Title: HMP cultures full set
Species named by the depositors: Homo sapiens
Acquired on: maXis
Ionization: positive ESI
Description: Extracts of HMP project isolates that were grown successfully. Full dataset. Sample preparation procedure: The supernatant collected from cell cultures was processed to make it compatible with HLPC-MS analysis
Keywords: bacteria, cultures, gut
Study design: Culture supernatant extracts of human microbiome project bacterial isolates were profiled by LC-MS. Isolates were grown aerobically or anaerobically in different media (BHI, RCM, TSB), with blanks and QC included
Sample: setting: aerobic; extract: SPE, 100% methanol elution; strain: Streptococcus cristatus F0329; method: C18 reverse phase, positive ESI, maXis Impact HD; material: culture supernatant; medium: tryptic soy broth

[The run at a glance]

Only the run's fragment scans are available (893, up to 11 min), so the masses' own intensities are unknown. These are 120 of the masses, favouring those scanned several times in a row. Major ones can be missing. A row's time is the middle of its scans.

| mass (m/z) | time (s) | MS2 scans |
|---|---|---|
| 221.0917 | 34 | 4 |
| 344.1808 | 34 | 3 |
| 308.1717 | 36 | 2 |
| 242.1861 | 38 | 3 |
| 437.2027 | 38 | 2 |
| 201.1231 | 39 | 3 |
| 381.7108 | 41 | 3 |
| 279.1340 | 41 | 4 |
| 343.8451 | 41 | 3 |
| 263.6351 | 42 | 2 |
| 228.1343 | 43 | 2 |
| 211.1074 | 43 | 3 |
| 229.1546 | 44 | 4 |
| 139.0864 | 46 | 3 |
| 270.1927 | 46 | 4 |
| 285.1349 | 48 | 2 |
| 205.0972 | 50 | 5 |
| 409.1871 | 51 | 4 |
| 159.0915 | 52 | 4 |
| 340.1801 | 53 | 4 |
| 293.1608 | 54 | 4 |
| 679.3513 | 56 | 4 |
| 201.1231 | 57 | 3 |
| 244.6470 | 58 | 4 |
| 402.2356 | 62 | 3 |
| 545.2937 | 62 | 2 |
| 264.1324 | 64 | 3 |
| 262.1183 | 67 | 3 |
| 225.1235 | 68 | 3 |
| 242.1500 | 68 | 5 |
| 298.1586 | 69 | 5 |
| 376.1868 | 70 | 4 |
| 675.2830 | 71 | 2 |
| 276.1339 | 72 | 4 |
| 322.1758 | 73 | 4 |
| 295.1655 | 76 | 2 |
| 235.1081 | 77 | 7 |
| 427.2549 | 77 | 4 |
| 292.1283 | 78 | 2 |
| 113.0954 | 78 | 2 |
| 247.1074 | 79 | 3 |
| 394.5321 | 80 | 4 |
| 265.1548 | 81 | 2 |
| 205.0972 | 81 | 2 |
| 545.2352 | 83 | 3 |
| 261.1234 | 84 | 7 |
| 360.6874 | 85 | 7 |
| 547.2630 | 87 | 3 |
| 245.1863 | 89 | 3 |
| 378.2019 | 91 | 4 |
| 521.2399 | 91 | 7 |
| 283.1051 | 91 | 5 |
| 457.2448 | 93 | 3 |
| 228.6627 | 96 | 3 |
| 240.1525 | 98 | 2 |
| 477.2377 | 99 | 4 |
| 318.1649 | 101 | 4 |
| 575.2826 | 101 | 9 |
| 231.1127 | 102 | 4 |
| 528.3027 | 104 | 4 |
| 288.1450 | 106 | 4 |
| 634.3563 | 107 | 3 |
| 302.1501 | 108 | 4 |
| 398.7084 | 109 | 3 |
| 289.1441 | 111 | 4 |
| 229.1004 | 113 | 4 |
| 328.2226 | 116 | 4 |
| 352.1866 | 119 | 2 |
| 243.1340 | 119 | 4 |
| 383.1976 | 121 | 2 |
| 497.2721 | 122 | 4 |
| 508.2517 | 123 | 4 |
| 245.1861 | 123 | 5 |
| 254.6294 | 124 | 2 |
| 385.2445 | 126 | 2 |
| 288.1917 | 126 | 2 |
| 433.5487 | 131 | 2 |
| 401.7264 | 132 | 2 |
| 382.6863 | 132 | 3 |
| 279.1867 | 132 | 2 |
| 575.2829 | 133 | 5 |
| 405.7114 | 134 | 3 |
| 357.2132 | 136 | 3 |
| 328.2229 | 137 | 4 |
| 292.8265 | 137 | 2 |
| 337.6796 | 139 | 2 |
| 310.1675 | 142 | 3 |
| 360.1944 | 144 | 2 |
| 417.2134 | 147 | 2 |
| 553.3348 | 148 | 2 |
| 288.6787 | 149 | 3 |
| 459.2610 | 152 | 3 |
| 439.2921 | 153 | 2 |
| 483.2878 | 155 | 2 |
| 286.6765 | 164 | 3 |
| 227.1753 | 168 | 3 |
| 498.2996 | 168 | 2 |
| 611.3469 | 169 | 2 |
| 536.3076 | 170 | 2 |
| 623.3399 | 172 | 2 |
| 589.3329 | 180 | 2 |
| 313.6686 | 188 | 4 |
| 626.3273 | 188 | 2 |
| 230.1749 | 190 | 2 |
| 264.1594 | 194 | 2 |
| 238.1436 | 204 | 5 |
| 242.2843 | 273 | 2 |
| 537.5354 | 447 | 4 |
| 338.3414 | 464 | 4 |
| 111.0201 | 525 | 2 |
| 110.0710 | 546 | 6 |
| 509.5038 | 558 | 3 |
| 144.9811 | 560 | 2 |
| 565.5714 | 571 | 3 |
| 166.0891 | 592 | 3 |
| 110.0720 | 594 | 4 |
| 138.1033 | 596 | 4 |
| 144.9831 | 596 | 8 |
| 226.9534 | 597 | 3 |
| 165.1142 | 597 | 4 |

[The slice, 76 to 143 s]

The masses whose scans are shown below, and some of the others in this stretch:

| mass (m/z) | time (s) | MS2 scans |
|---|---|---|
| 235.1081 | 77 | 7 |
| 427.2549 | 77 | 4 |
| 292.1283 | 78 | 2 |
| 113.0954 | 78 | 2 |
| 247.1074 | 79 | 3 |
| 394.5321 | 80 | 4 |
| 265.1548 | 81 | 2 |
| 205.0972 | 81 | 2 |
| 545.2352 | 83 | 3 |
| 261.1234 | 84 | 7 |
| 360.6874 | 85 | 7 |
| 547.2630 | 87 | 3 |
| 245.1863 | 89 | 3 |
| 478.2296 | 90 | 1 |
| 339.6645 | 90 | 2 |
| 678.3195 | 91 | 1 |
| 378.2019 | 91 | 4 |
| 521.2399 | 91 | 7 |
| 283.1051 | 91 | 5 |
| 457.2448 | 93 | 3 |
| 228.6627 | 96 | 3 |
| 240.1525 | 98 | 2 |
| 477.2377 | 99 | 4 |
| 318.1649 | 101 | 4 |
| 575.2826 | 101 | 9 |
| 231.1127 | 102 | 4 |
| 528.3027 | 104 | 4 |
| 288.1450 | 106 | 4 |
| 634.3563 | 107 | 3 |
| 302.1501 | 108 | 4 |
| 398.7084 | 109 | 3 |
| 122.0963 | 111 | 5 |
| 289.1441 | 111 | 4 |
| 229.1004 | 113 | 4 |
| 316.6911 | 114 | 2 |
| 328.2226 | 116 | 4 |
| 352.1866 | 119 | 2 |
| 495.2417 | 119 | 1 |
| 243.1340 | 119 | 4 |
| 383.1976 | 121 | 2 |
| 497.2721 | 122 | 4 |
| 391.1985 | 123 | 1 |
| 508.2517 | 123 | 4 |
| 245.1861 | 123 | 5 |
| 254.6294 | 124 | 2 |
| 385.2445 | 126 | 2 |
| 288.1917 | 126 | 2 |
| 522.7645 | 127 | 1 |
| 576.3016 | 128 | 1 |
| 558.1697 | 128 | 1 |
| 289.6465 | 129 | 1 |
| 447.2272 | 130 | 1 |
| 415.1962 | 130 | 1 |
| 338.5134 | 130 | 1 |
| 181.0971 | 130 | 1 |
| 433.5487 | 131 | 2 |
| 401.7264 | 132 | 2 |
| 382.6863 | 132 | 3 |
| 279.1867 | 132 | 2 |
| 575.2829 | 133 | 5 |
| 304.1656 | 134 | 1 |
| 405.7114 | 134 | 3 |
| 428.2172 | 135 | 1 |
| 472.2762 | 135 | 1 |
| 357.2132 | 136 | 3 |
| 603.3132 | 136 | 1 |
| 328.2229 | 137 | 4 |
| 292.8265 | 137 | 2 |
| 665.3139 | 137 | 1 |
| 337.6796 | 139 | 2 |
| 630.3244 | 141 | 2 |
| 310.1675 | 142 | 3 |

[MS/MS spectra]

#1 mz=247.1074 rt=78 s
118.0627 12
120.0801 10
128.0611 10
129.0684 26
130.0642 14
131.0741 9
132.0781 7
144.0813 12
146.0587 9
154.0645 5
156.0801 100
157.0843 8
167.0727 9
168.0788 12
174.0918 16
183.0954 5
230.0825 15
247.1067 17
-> C13H15N2O3+; most likely C13H14N2O3 as [M+H]+. No structure assigned. Confidence 0.94.
Ranked candidates for C13H14N2O3 [M+H]+: O=C(O)C1Cc2c([nH]c3ccccc23)C(CO)N1: 0.50 | O=C(O)C1Cc2c([nH]c3ccccc23)CN1CO: 0.04 | N-Acetyltryptophan, CC(=O)NC(Cc1c[nH]c2ccccc12)C(=O)O: 0.03 | something else: 0.43
Peaks: 129.0684 C10H9+ | 130.0642 C9H8N+ | 144.0813 C10H10N+ | 146.0587 C9H8NO+ | 154.0645 C11H8N+ (C2H7NO3 lost) | 156.0801 C11H10N+ (C2H5NO3 lost) | 168.0788 C9H12O3+• | 174.0918 C11H12NO+ (C2H3NO2 lost) | 247.1067 C13H15N2O3+ precursor

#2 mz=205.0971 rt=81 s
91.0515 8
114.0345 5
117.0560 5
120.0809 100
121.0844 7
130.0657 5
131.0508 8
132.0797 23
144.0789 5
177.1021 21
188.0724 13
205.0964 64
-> The ion is C11H13N2O2+. Confidence 1.00. Likely class: Carboxylic acids and derivatives. Possibly formed in the source.
Peaks: 130.0657 C9H8N+ (C2H5NO2 lost) | 132.0797 C9H10N+ (C2H3NO2 lost) | 177.1021 C10H13N2O+ (CO lost) | 205.0964 C11H13N2O2+ precursor

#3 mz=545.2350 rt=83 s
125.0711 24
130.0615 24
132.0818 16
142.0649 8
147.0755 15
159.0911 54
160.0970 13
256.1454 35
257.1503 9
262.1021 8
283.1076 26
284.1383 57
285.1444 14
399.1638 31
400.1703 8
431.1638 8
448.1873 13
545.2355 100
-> C25H33N6O8+; most likely C25H32N6O8 as [M+H]+. No structure assigned. Confidence 0.97. Likely class: Polypeptides.
Ranked candidates for C25H32N6O8 [M+H]+: NC(=O)CCC(NC(=O)C(CC(=O)O)NC(=O)C(Cc1c[nH]c2ccccc12)NC(=O)C1CCCN1)C(=O)O (in silico): 0.21 | something else: 0.79
Peaks: 125.0711 C6H9N2O+ | 130.0615 C4H8N3O2+ | 142.0649 C10H8N+ | 147.0755 C5H11N2O3+ | 159.0911 C10H11N2+ | 262.1021 C9H16N3O6+ | 283.1076 C16H15N2O3+ | 284.1383 C16H18N3O2+ | 400.1703 C17H26N3O8+ | 431.1638 C19H23N6O6+ | 448.1873 C23H24N6O4+• | 545.2355 C25H33N6O8+ precursor

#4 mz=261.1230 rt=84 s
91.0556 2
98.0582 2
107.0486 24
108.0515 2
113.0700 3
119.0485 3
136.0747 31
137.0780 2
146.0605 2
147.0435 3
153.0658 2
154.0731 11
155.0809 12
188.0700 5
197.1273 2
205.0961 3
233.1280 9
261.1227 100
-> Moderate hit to cyclo(tyrosyl-prolyl), O=C1C(Cc2ccc(O)cc2)N=C(O)C2CCCN12; C14H16N2O3 as [M+H]+. The formula is firmer than the structure. Class: Organic acids and derivatives > Carboxylic acids and derivatives.
Peaks: 107.0486 C7H7O+ | 113.0700 C5H9N2O+ | 119.0485 C8H7O+ | 136.0747 C8H10NO+ | 147.0435 C9H7O2+ | 153.0658 C7H9N2O2+ | 154.0731 C7H10N2O2+• | 155.0809 C7H11N2O2+ | 233.1280 C13H17N2O2+ (CO lost) | 261.1227 C14H17N2O3+ precursor

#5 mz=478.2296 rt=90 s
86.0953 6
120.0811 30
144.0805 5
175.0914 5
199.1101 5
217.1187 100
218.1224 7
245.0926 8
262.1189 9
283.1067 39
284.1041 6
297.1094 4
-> C22H32N5O7+; most likely C22H31N5O7 as [M+H]+. No structure assigned. Confidence 0.93. Likely class: Polypeptides.
Ranked candidates for C22H31N5O7 [M+H]+: CC(O)C(NC(=O)C1CCCN1C(=O)C(CC(N)=O)NC(=O)C(N)Cc1ccccc1)C(=O)O (in silico): 0.20 | something else: 0.80
Peaks: 86.0953 C5H12N+ | 144.0805 C10H10N+ | 217.1187 C9H17N2O4+ | 245.0926 C13H13N2O3+ | 262.1189 C13H16N3O3+ | 283.1067 C16H15N2O3+

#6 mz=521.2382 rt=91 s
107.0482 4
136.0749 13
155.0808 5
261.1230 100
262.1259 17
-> The ion is C28H33N4O6+. Confidence 1.00. Likely class: Carboxylic acids and derivatives.
Peaks: 107.0482 C7H7O+ | 136.0749 C8H10NO+ | 155.0808 C7H11N2O2+ | 261.1230 C14H17N2O3+

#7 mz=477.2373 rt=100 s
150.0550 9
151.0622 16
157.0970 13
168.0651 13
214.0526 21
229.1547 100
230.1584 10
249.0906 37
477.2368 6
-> The ion is C20H37N4O7S+. Confidence 0.95. Likely class: Polypeptides.
Peaks: 150.0550 C8H8NO2+ | 157.0970 C7H13N2O2+ | 168.0651 C8H10NO3+ | 214.0526 C9H12NO3S+ | 229.1547 C11H21N2O3+ | 477.2368 C20H37N4O7S+ precursor

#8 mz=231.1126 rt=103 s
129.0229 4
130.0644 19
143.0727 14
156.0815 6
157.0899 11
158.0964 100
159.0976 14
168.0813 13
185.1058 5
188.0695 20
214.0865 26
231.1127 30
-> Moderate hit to Tetrahydroharman-3-carboxylic acid, [nH]1c2c(c3ccccc13)CC(C(=O)O)NC2C; C13H14N2O2 as [M+H]+. The formula is firmer than the structure. Belongs to Harmala alkaloids.
Peaks: 130.0644 C9H8N+ | 143.0727 C10H9N+• | 156.0815 C11H10N+ (C2H5NO2 lost) | 158.0964 C11H12N+ (C2H3NO2 lost) | 168.0813 C12H10N+ (CH5NO2 lost) | 185.1058 C12H13N2+ (CH2O2 lost) | 188.0695 C11H10NO2+ (C2H5N lost) | 214.0865 C13H12NO2+ (NH3 lost) | 231.1127 C13H15N2O2+ precursor

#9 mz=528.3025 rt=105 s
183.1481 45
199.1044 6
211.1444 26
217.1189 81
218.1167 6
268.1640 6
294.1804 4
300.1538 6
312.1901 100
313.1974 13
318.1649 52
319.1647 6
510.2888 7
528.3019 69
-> C24H42N5O8+; most likely C24H41N5O8 as [M+H]+. No structure assigned. Confidence 0.96. Likely class: Polypeptides.
Ranked candidates for C24H41N5O8 [M+H]+: CC(C)CC(NC(=O)C1CCCN1)C(=O)NC(C(=O)N1CCCC1C(=O)NC(C(=O)O)C(C)O)C(C)O (in silico): 0.13 | CCC(C)C(NC(=O)C1CCCN1)C(=O)NC(C(=O)N1CCCC1C(=O)NC(C(=O)O)C(C)O)C(C)O (in silico): 0.05 | something else: 0.82
Peaks: 183.1481 C10H19N2O+ | 199.1044 C4H15N4O5+ | 211.1444 C11H19N2O2+ | 217.1189 C9H17N2O4+ | 218.1167 C13H16NO2+ | 268.1640 C13H22N3O3+ | 294.1804 C15H24N3O3+ | 300.1538 C13H22N3O5+ | 312.1901 C15H26N3O4+ | 313.1974 C12H29N2O7+ | 318.1649 C13H24N3O6+ | 319.1647 C17H23N2O4+ | 510.2888 C24H40N5O7+ (H2O lost) | 528.3019 C24H42N5O8+ precursor

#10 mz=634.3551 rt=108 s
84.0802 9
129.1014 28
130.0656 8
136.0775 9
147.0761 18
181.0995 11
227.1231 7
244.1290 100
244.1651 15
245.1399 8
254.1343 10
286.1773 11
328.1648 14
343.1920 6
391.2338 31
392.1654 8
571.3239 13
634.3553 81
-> C30H48N7O8+; most likely C30H47N7O8 as [M+H]+. No structure assigned. Confidence 0.94. Likely class: Carboxylic acids and derivatives.
Ranked candidates for C30H47N7O8 [M+H]+: CC(C)C(NC(=O)C(CCCCN)NC(=O)C(N)Cc1ccc(O)cc1)C(=O)N1CCCC1C(=O)NC(CCC(N)=O)C(=O)O (in silico): 0.12 | CC(C)C(NC(=O)C(Cc1ccc(O)cc1)NC(=O)C(N)CCCCN)C(=O)N1CCCC1C(=O)NC(CCC(N)=O)C(=O)O (in silico): 0.03 | something else: 0.85
Peaks: 84.0802 C5H10N+ | 129.1014 C6H13N2O+ | 130.0656 C9H8N+ | 147.0761 C5H11N2O3+ | 181.0995 C14H13+ | 244.1651 C11H22N3O3+ | 245.1399 C13H17N4O+ | 328.1648 C18H22N3O3+ | 392.1654 C16H22N7O5+ | 571.3239 C29H43N6O6+ (CH5NO2 lost) | 634.3553 C30H48N7O8+ precursor

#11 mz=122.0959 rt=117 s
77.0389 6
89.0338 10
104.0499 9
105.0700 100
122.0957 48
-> The ion is C8H12N+. Confidence 1.00.
Peaks: 77.0389 C6H5+ (C2H7N lost) | 105.0700 C8H9+ (NH3 lost) | 122.0957 C8H12N+ precursor

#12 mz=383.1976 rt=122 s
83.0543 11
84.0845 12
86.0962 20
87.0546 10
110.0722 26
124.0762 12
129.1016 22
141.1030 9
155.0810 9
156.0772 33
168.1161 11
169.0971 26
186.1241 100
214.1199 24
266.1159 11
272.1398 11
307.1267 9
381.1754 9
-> Ion formula probably C22H27N2O4+. Confidence 0.58.
Peaks: 86.0962 C5H12N+ | 87.0546 C3H7N2O+ | 124.0762 C7H10NO+ | 129.1016 C6H13N2O+ | 141.1030 C7H13N2O+ | 155.0810 C7H11N2O2+ | 169.0971 C8H13N2O2+ | 266.1159 C17H16NO2+ | 272.1398 C17H20O3+•

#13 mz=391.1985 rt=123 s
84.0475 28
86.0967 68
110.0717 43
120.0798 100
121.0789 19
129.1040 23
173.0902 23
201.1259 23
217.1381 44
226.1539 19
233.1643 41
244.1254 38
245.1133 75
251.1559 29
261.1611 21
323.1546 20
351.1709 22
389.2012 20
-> Ion formula probably C22H28N2NaO3+. A better scan would help confirm this. Confidence 0.57.
Peaks: 86.0967 C5H12N+ | 173.0902 C5H14N2NaO3+ | 233.1643 C14H21N2O+ | 244.1254 C19H16+• | 245.1133 C13H18NaO3+

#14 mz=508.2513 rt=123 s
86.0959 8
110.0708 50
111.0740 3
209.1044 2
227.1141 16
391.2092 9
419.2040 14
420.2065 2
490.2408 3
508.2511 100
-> C22H34N7O7+; most likely C22H33N7O7 as [M+H]+. No structure assigned. Confidence 0.89. Likely class: Polypeptides.
Ranked candidates for C22H33N7O7 [M+H]+: CC(C)CC(NC(=O)CNC(=O)C1CCC(=O)N1)C(=O)NC(Cc1cnc[nH]1)C(=O)NC(C)C(=O)O (in silico): 0.12 | CCC(C)C(NC(=O)CNC(=O)C1CCC(=O)N1)C(=O)NC(Cc1cnc[nH]1)C(=O)NC(C)C(=O)O (in silico): 0.07 | something else: 0.81
Peaks: 86.0959 C5H12N+ | 110.0708 C5H8N3+ | 227.1141 C9H15N4O3+ | 391.2092 C18H27N6O4+ | 419.2040 C19H27N6O5+ (C3H7NO2 lost) | 490.2408 C22H32N7O6+ (H2O lost) | 508.2511 C22H34N7O7+ precursor

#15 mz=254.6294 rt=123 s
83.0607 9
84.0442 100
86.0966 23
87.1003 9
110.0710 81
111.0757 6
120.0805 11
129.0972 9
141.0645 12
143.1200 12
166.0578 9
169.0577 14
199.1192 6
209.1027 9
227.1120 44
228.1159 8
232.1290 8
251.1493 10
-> No confident match or formula.

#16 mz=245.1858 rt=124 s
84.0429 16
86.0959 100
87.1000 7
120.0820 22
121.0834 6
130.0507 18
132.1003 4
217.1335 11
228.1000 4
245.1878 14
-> C12H25N2O3+; most likely C12H24N2O3 as [M+H]+. No structure assigned. Confidence 0.84. Likely class: Carboxylic acids and derivatives. A better scan would help confirm this.
Peaks: 84.0429 C4H6NO+ | 86.0959 C5H12N+ | 130.0507 C5H8NO3+ | 132.1003 C6H14NO2+ | 245.1878 C12H25N2O3+ precursor

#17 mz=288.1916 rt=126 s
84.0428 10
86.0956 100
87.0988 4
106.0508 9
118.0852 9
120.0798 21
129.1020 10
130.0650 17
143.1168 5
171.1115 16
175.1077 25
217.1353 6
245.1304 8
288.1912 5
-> C13H26N3O4+; most likely C13H25N3O4 as [M+H]+. No structure assigned. Confidence 0.97. Likely class: Polypeptides.
Ranked candidates for C13H25N3O4 [M+H]+: Leu-Gly-Val, CC(C)CC(N)C(=O)NCC(=O)NC(C(=O)O)C(C)C: 0.28 | Ile-Gly-Val, CCC(C)C(N)C(=O)NCC(=O)NC(C(=O)O)C(C)C: 0.17 | something else: 0.55
Peaks: 86.0956 C5H12N+ | 106.0508 C3H8NO3+ | 118.0852 C5H12NO2+ | 129.1020 C6H13N2O+ | 130.0650 C9H8N+ | 143.1168 C7H15N2O+ | 171.1115 C8H15N2O2+ | 175.1077 C7H15N2O3+ | 288.1912 C13H26N3O4+ precursor

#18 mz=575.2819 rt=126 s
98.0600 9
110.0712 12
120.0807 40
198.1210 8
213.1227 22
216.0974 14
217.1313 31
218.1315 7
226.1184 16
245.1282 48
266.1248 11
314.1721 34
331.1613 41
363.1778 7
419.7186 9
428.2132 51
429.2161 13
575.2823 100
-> Likely NC(=O)CCC(NC(=O)C1CCCN1C(=O)C1CCCN1C(=O)C(N)Cc1ccccc1)C(=O)NC(CO)C(=O)O or a close isomer (C27H38N6O8, [M+H]+). Confidence 0.74. Likely class: Polypeptides.
Peaks: 98.0600 C5H8NO+ | 110.0712 C5H8N3+ | 198.1210 C7H14N6O+• | 213.1227 C10H17N2O3+ | 216.0974 C8H14N3O4+ | 226.1184 C10H16N3O3+ | 245.1282 C14H17N2O2+ | 331.1613 C13H23N4O6+ | 428.2132 C18H30N5O7+ | 575.2823 C27H39N6O8+ precursor

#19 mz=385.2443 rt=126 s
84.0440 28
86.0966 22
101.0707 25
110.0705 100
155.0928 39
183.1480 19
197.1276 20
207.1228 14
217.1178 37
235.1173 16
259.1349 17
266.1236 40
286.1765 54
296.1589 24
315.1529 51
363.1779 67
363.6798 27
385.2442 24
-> C18H33N4O5+; most likely C18H32N4O5 as [M+H]+. No structure assigned. Confidence 0.91. Likely class: Polypeptides. A better scan would help confirm this.
Ranked candidates for C18H32N4O5 [M+H]+: CC(C)CC(NC(=O)C1CCCN1C(=O)C(N)C(C)C)C(=O)NCC(=O)O (in silico): 0.06 | CCC(C)C(NC(=O)C1CCCN1C(=O)C(N)C(C)C)C(=O)NCC(=O)O (in silico): 0.06 | something else: 0.88
Peaks: 84.0440 C4H6NO+ | 86.0966 C5H12N+ | 101.0707 C4H9N2O+ | 110.0705 C5H8N3+ | 155.0928 C6H11N4O+ | 183.1480 C10H19N2O+ | 197.1276 C10H17N2O2+ | 217.1178 C9H17N2O4+ | 266.1236 C13H18N2O4+• | 286.1765 C13H24N3O4+ (C5H9NO lost) | 296.1589 C14H22N3O4+ (C4H11NO lost) | 385.2442 C18H33N4O5+ precursor

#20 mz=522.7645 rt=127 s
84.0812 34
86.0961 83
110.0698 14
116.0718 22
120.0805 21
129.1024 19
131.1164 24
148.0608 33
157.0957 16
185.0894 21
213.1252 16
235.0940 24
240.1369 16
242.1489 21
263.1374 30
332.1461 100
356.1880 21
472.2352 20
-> By mass alone: 86.0961 C5H12N+, 84.0812 C5H10N+. Commonly read as 86.0961 (leucine or isoleucine immonium), 84.0812 (lysine or pipecolate immonium), though other structures fit.

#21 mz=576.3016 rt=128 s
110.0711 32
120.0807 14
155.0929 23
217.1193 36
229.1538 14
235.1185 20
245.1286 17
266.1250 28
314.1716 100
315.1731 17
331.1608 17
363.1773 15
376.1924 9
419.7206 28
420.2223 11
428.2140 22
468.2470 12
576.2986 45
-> Ion formula probably C28H42N5O8+. A better scan would help confirm this. Confidence 0.72.
Peaks: 110.0711 C5H8N3+ | 155.0929 C6H11N4O+ | 217.1193 C9H17N2O4+ | 229.1538 C11H21N2O3+ | 245.1286 C14H17N2O2+ | 266.1250 C11H16N5O3+ | 331.1608 C13H23N4O6+ | 420.2223 C20H30N5O5+ | 576.2986 C28H42N5O8+ precursor

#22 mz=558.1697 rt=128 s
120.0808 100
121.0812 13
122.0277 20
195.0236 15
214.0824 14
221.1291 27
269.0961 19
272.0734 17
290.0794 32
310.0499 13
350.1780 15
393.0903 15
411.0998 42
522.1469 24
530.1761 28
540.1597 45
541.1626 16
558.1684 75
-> C22H32N5O8S2+; most likely C22H31N5O8S2 as [M+H]+. No structure assigned. Confidence 0.84.
Peaks: 122.0277 C3H8NO2S+ | 214.0824 C8H12N3O4+ | 221.1291 C12H17N2O2+ | 522.1469 C22H28N5O6S2+ (2 H2O lost) | 530.1761 C21H32N5O7S2+ (CO lost) | 540.1597 C22H30N5O7S2+ (H2O lost) | 558.1684 C22H32N5O8S2+ precursor

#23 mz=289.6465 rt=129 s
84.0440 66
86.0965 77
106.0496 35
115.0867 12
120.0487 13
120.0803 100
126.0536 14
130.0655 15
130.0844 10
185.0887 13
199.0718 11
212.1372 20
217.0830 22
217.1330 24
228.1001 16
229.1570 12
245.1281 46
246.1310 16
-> By mass alone: 86.0965 C5H12N+, 84.0440 C4H6NO+. Commonly read as 86.0965 (leucine or isoleucine immonium), 84.0440 (glutamate or glutamine fragment), though other structures fit.

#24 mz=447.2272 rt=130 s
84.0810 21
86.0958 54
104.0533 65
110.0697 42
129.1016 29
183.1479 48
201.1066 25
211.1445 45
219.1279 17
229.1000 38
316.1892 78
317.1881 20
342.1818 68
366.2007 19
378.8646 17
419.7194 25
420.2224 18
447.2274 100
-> C19H35N4O6S+; most likely C19H34N4O6S as [M+H]+. No structure assigned. Confidence 0.98.
Peaks: 84.0810 C5H10N+ | 86.0958 C5H12N+ | 104.0533 C4H10NS+ | 129.1016 C6H13N2O+ | 183.1479 C10H19N2O+ | 201.1066 C9H17N2OS+ | 211.1445 C11H19N2O2+ | 219.1279 C8H19N4OS+ | 317.1881 C15H29N2O3S+ | 366.2007 C18H28N3O5+ | 447.2274 C19H35N4O6S+ precursor

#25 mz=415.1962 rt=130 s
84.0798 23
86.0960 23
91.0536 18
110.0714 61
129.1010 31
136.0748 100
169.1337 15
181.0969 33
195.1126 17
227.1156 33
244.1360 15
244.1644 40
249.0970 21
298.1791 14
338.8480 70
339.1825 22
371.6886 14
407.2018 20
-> C21H27N4O5+; most likely C21H26N4O5 as [M+H]+. No structure assigned. A better scan would help confirm this. Confidence 0.74.
Peaks: 84.0798 C5H10N+ | 86.0960 C5H12N+ | 91.0536 C7H7+ | 110.0714 C5H8N3+ | 129.1010 C6H13N2O+ | 136.0748 C8H10NO+ | 169.1337 C9H17N2O+ | 181.0969 C9H13N2O2+ | 195.1126 C10H15N2O2+ | 227.1156 C14H15N2O+ | 244.1644 C11H22N3O3+ | 249.0970 C11H13N4O3+ | 298.1791 C19H24NO2+

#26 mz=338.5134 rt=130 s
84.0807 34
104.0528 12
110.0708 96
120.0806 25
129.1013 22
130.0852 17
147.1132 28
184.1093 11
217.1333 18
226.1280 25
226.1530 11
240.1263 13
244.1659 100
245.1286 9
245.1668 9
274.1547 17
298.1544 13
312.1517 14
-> By mass alone: 84.0807 C5H10N+. Commonly read as 84.0807 (lysine or pipecolate immonium), though other structures fit.

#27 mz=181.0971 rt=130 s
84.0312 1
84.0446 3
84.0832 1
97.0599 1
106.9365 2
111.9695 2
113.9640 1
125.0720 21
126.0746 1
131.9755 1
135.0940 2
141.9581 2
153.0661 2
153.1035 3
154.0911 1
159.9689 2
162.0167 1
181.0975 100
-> The ion is C9H13N2O2+. A better scan would help confirm this.

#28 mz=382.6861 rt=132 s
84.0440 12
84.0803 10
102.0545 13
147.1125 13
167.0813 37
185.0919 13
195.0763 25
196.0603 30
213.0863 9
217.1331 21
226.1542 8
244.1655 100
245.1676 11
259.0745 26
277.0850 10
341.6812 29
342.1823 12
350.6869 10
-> By mass alone: 102.0545 C4H8NO2+, 84.0803 C5H10N+, 84.0440 C4H6NO+.

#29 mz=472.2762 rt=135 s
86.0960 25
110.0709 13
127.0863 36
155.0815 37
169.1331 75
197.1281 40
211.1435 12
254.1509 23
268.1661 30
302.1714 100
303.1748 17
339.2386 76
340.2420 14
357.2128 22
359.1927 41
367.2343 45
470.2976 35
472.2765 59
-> C21H38N5O7+; most likely C21H37N5O7 as [M+H]+. No structure assigned. Confidence 0.95. Likely class: Polypeptides.
Peaks: 86.0960 C5H12N+ | 110.0709 C5H8N3+ | 127.0863 C6H11N2O+ | 155.0815 C7H11N2O2+ | 169.1331 C9H17N2O+ | 197.1281 C10H17N2O2+ | 211.1435 C11H19N2O2+ | 302.1714 C13H24N3O5+ | 357.2128 C16H29N4O5+ | 359.1927 C15H27N4O6+ | 367.2343 C18H31N4O4+ | 472.2765 C21H38N5O7+ precursor

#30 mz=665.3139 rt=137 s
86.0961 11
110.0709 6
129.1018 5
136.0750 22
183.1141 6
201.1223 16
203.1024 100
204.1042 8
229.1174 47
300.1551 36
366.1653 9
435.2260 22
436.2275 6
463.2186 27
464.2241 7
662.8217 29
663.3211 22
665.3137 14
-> C30H45N6O11+; most likely C30H44N6O11 as [M+H]+. No structure assigned. Confidence 0.94. Likely class: Polypeptides.
Peaks: 86.0961 C5H12N+ | 110.0709 C5H8N3+ | 129.1018 C6H13N2O+ | 136.0750 C8H10NO+ | 201.1223 C9H17N2O3+ | 300.1551 C13H22N3O5+ | 366.1653 C17H24N3O6+ | 665.3137 C30H45N6O11+ precursor

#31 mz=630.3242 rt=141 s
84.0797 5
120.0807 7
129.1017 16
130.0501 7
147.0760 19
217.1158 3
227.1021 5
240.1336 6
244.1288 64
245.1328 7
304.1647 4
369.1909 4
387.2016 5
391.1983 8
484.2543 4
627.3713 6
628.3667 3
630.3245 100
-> C30H44N7O8+; most likely C30H43N7O8 as [M+H]+. No structure assigned. Confidence 0.94. Likely class: Polypeptides.
Ranked candidates for C30H43N7O8 [M+H]+: NCCCCC(NC(=O)C1CCC(=O)N1)C(=O)NC(Cc1ccccc1)C(=O)N1CCCC1C(=O)NC(CCC(N)=O)C(=O)O (in silico): 0.23 | something else: 0.77
Peaks: 84.0797 C5H10N+ | 129.1017 C6H13N2O+ | 130.0501 C5H8NO3+ | 147.0760 C5H11N2O3+ | 240.1336 C11H18N3O3+ | 304.1647 C16H22N3O3+ | 484.2543 C25H34N5O5+ | 630.3245 C30H44N7O8+ precursor

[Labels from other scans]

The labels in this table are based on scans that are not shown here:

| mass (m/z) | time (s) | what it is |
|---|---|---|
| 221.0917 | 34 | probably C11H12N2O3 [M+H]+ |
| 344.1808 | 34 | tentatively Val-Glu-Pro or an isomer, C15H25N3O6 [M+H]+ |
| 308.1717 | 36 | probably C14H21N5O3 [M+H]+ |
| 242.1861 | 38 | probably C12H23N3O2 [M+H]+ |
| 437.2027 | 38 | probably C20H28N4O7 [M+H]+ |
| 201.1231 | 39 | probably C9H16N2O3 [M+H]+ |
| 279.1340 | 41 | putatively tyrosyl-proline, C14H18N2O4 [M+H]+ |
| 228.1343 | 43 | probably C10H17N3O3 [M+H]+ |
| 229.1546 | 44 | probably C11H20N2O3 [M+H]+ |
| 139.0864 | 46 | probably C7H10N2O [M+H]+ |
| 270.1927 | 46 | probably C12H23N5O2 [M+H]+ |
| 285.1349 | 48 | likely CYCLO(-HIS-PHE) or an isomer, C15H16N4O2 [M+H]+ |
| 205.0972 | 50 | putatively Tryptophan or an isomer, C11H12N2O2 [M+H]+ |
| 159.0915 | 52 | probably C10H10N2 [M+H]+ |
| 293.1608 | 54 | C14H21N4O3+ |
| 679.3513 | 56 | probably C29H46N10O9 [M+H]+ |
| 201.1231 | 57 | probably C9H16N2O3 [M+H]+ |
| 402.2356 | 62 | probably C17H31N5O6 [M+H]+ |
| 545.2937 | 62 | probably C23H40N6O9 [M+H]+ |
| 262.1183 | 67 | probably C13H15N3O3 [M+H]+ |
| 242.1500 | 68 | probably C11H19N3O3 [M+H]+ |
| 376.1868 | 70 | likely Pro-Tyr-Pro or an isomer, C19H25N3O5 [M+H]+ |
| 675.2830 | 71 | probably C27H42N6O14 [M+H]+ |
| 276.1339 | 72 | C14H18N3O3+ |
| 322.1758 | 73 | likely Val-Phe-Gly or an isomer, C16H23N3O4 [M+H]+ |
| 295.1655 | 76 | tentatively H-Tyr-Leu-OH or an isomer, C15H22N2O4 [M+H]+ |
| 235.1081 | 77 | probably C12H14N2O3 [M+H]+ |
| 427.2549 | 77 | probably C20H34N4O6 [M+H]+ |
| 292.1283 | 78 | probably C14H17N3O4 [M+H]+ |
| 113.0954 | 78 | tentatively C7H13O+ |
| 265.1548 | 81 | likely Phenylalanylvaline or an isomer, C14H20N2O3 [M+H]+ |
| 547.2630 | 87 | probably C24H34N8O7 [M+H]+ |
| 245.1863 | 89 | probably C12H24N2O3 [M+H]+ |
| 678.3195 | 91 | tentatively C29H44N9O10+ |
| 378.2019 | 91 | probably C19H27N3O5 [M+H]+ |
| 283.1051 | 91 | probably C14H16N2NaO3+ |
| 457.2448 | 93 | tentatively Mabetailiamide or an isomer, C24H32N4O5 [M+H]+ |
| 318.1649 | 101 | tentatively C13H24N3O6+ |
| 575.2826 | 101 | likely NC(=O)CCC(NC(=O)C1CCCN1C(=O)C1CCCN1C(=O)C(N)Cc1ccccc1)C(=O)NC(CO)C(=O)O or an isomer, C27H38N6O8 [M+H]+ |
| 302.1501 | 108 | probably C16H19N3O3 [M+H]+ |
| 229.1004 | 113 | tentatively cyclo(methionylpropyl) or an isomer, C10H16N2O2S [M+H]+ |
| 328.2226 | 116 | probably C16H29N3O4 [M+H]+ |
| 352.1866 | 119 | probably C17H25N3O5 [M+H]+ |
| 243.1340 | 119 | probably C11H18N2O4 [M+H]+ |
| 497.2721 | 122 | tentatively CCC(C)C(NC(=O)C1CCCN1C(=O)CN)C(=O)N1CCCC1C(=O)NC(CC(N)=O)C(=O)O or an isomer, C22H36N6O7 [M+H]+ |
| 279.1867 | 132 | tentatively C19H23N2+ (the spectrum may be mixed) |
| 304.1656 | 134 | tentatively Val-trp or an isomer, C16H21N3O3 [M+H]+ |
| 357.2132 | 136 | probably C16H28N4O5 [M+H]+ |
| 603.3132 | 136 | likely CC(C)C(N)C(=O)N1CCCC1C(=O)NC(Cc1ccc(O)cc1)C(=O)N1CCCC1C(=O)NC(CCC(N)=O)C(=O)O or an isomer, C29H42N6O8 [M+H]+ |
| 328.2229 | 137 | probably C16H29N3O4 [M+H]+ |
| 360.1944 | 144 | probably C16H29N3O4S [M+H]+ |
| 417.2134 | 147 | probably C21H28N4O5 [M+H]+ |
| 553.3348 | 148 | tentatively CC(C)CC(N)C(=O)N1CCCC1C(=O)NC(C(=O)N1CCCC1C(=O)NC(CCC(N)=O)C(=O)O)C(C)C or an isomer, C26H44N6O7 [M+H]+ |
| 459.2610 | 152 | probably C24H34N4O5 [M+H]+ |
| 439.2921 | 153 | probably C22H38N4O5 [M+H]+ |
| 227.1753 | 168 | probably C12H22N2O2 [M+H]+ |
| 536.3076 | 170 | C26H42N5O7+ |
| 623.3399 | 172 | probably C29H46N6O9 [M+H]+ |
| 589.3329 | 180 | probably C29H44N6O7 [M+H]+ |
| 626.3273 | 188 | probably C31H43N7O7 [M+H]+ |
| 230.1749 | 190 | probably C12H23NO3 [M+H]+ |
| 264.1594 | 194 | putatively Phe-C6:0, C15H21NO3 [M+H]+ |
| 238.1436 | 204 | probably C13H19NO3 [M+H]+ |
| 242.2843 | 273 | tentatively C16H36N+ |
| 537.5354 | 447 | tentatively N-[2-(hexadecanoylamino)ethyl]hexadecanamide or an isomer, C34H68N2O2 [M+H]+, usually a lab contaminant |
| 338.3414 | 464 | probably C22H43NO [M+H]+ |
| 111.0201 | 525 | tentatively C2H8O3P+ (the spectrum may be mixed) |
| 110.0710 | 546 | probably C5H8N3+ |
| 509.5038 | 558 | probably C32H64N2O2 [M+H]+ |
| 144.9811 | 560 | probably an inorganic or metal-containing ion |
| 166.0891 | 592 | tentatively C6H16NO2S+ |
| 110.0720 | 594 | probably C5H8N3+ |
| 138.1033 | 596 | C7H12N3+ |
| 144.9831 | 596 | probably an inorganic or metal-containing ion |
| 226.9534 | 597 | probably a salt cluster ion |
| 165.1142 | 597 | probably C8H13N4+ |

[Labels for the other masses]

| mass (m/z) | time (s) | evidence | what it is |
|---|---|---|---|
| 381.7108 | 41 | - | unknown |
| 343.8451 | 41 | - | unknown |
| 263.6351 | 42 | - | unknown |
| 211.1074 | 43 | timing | probably [M+H-NH3]+ of the molecule that gives 228.1343 (C10H17N3O3) |
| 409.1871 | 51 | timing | probably [2M+H]+ of the molecule that gives 205.0972 (putatively Tryptophan or an isomer) |
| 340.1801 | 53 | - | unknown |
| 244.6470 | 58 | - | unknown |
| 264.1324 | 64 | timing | probably [M+Na]+ of the molecule that gives 242.1500 (C11H19N3O3) |
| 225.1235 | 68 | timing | probably [M+H-NH3]+ of the molecule that gives 242.1500 (C11H19N3O3) |
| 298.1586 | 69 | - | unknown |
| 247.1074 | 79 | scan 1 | probably C13H14N2O3 [M+H]+ |
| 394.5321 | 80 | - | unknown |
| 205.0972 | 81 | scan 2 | C11H13N2O2+ |
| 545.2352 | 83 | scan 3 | probably C25H32N6O8 [M+H]+ |
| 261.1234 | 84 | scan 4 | tentatively cyclo(tyrosyl-prolyl) or an isomer, C14H16N2O3 [M+H]+ |
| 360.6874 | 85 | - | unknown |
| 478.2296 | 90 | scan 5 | probably C22H31N5O7 [M+H]+ |
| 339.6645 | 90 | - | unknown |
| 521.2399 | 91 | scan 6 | C28H33N4O6+ |
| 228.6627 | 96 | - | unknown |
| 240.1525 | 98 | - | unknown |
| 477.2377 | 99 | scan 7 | C20H37N4O7S+ |
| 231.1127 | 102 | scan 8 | tentatively Tetrahydroharman-3-carboxylic acid or an isomer, C13H14N2O2 [M+H]+ |
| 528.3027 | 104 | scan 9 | probably C24H41N5O8 [M+H]+ |
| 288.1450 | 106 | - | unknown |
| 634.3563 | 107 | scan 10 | probably C30H47N7O8 [M+H]+ |
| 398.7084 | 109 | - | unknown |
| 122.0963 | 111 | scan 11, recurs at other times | C8H12N+ (perhaps background, or a peak's tail) |
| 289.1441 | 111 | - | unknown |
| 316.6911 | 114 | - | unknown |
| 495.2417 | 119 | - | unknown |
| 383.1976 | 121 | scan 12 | tentatively C22H27N2O4+ |
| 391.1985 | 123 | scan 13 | tentatively C22H28N2NaO3+ |
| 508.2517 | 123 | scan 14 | probably C22H33N7O7 [M+H]+ |
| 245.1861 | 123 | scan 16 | probably C12H24N2O3 [M+H]+ |
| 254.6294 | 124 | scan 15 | unknown |
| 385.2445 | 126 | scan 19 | probably C18H32N4O5 [M+H]+ |
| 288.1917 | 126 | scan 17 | probably C13H25N3O4 [M+H]+ |
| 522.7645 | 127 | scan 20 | unknown |
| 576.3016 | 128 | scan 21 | tentatively C28H42N5O8+ |
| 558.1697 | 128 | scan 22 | probably C22H31N5O8S2 [M+H]+ |
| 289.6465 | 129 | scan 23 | unknown |
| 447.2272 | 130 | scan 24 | probably C19H34N4O6S [M+H]+ |
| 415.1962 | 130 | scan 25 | probably C21H26N4O5 [M+H]+ |
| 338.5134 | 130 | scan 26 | unknown |
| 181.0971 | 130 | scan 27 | probably C9H13N2O2+ |
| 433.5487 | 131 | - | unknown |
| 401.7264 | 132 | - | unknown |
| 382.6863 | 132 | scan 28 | unknown |
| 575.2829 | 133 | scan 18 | likely NC(=O)CCC(NC(=O)C1CCCN1C(=O)C1CCCN1C(=O)C(N)Cc1ccccc1)C(=O)NC(CO)C(=O)O or an isomer, C27H38N6O8 [M+H]+ |
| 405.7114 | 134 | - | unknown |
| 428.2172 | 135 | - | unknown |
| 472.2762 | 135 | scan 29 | probably C21H37N5O7 [M+H]+ |
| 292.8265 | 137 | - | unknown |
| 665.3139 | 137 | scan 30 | probably C30H44N6O11 [M+H]+ |
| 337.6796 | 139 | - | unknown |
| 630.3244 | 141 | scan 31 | probably C30H43N7O8 [M+H]+ |
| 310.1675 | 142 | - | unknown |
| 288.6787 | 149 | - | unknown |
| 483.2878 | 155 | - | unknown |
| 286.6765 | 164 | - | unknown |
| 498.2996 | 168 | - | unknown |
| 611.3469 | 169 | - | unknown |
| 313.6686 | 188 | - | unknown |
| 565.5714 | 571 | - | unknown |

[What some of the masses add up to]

- At 43 s, 2 masses probably come from one molecule, C10H17N3O3: 228.1343 [M+H]+ and 211.1074 [M+H-NH3]+.
- At 50 s, 2 masses probably come from one molecule, putatively Tryptophan or an isomer (C11H12N2O2): 205.0972 [M+H]+ and 409.1871 [2M+H]+.
- At 68 s, 3 masses probably come from one molecule, C11H19N3O3: 242.1500 [M+H]+, 264.1324 [M+Na]+ and 225.1235 [M+H-NH3]+.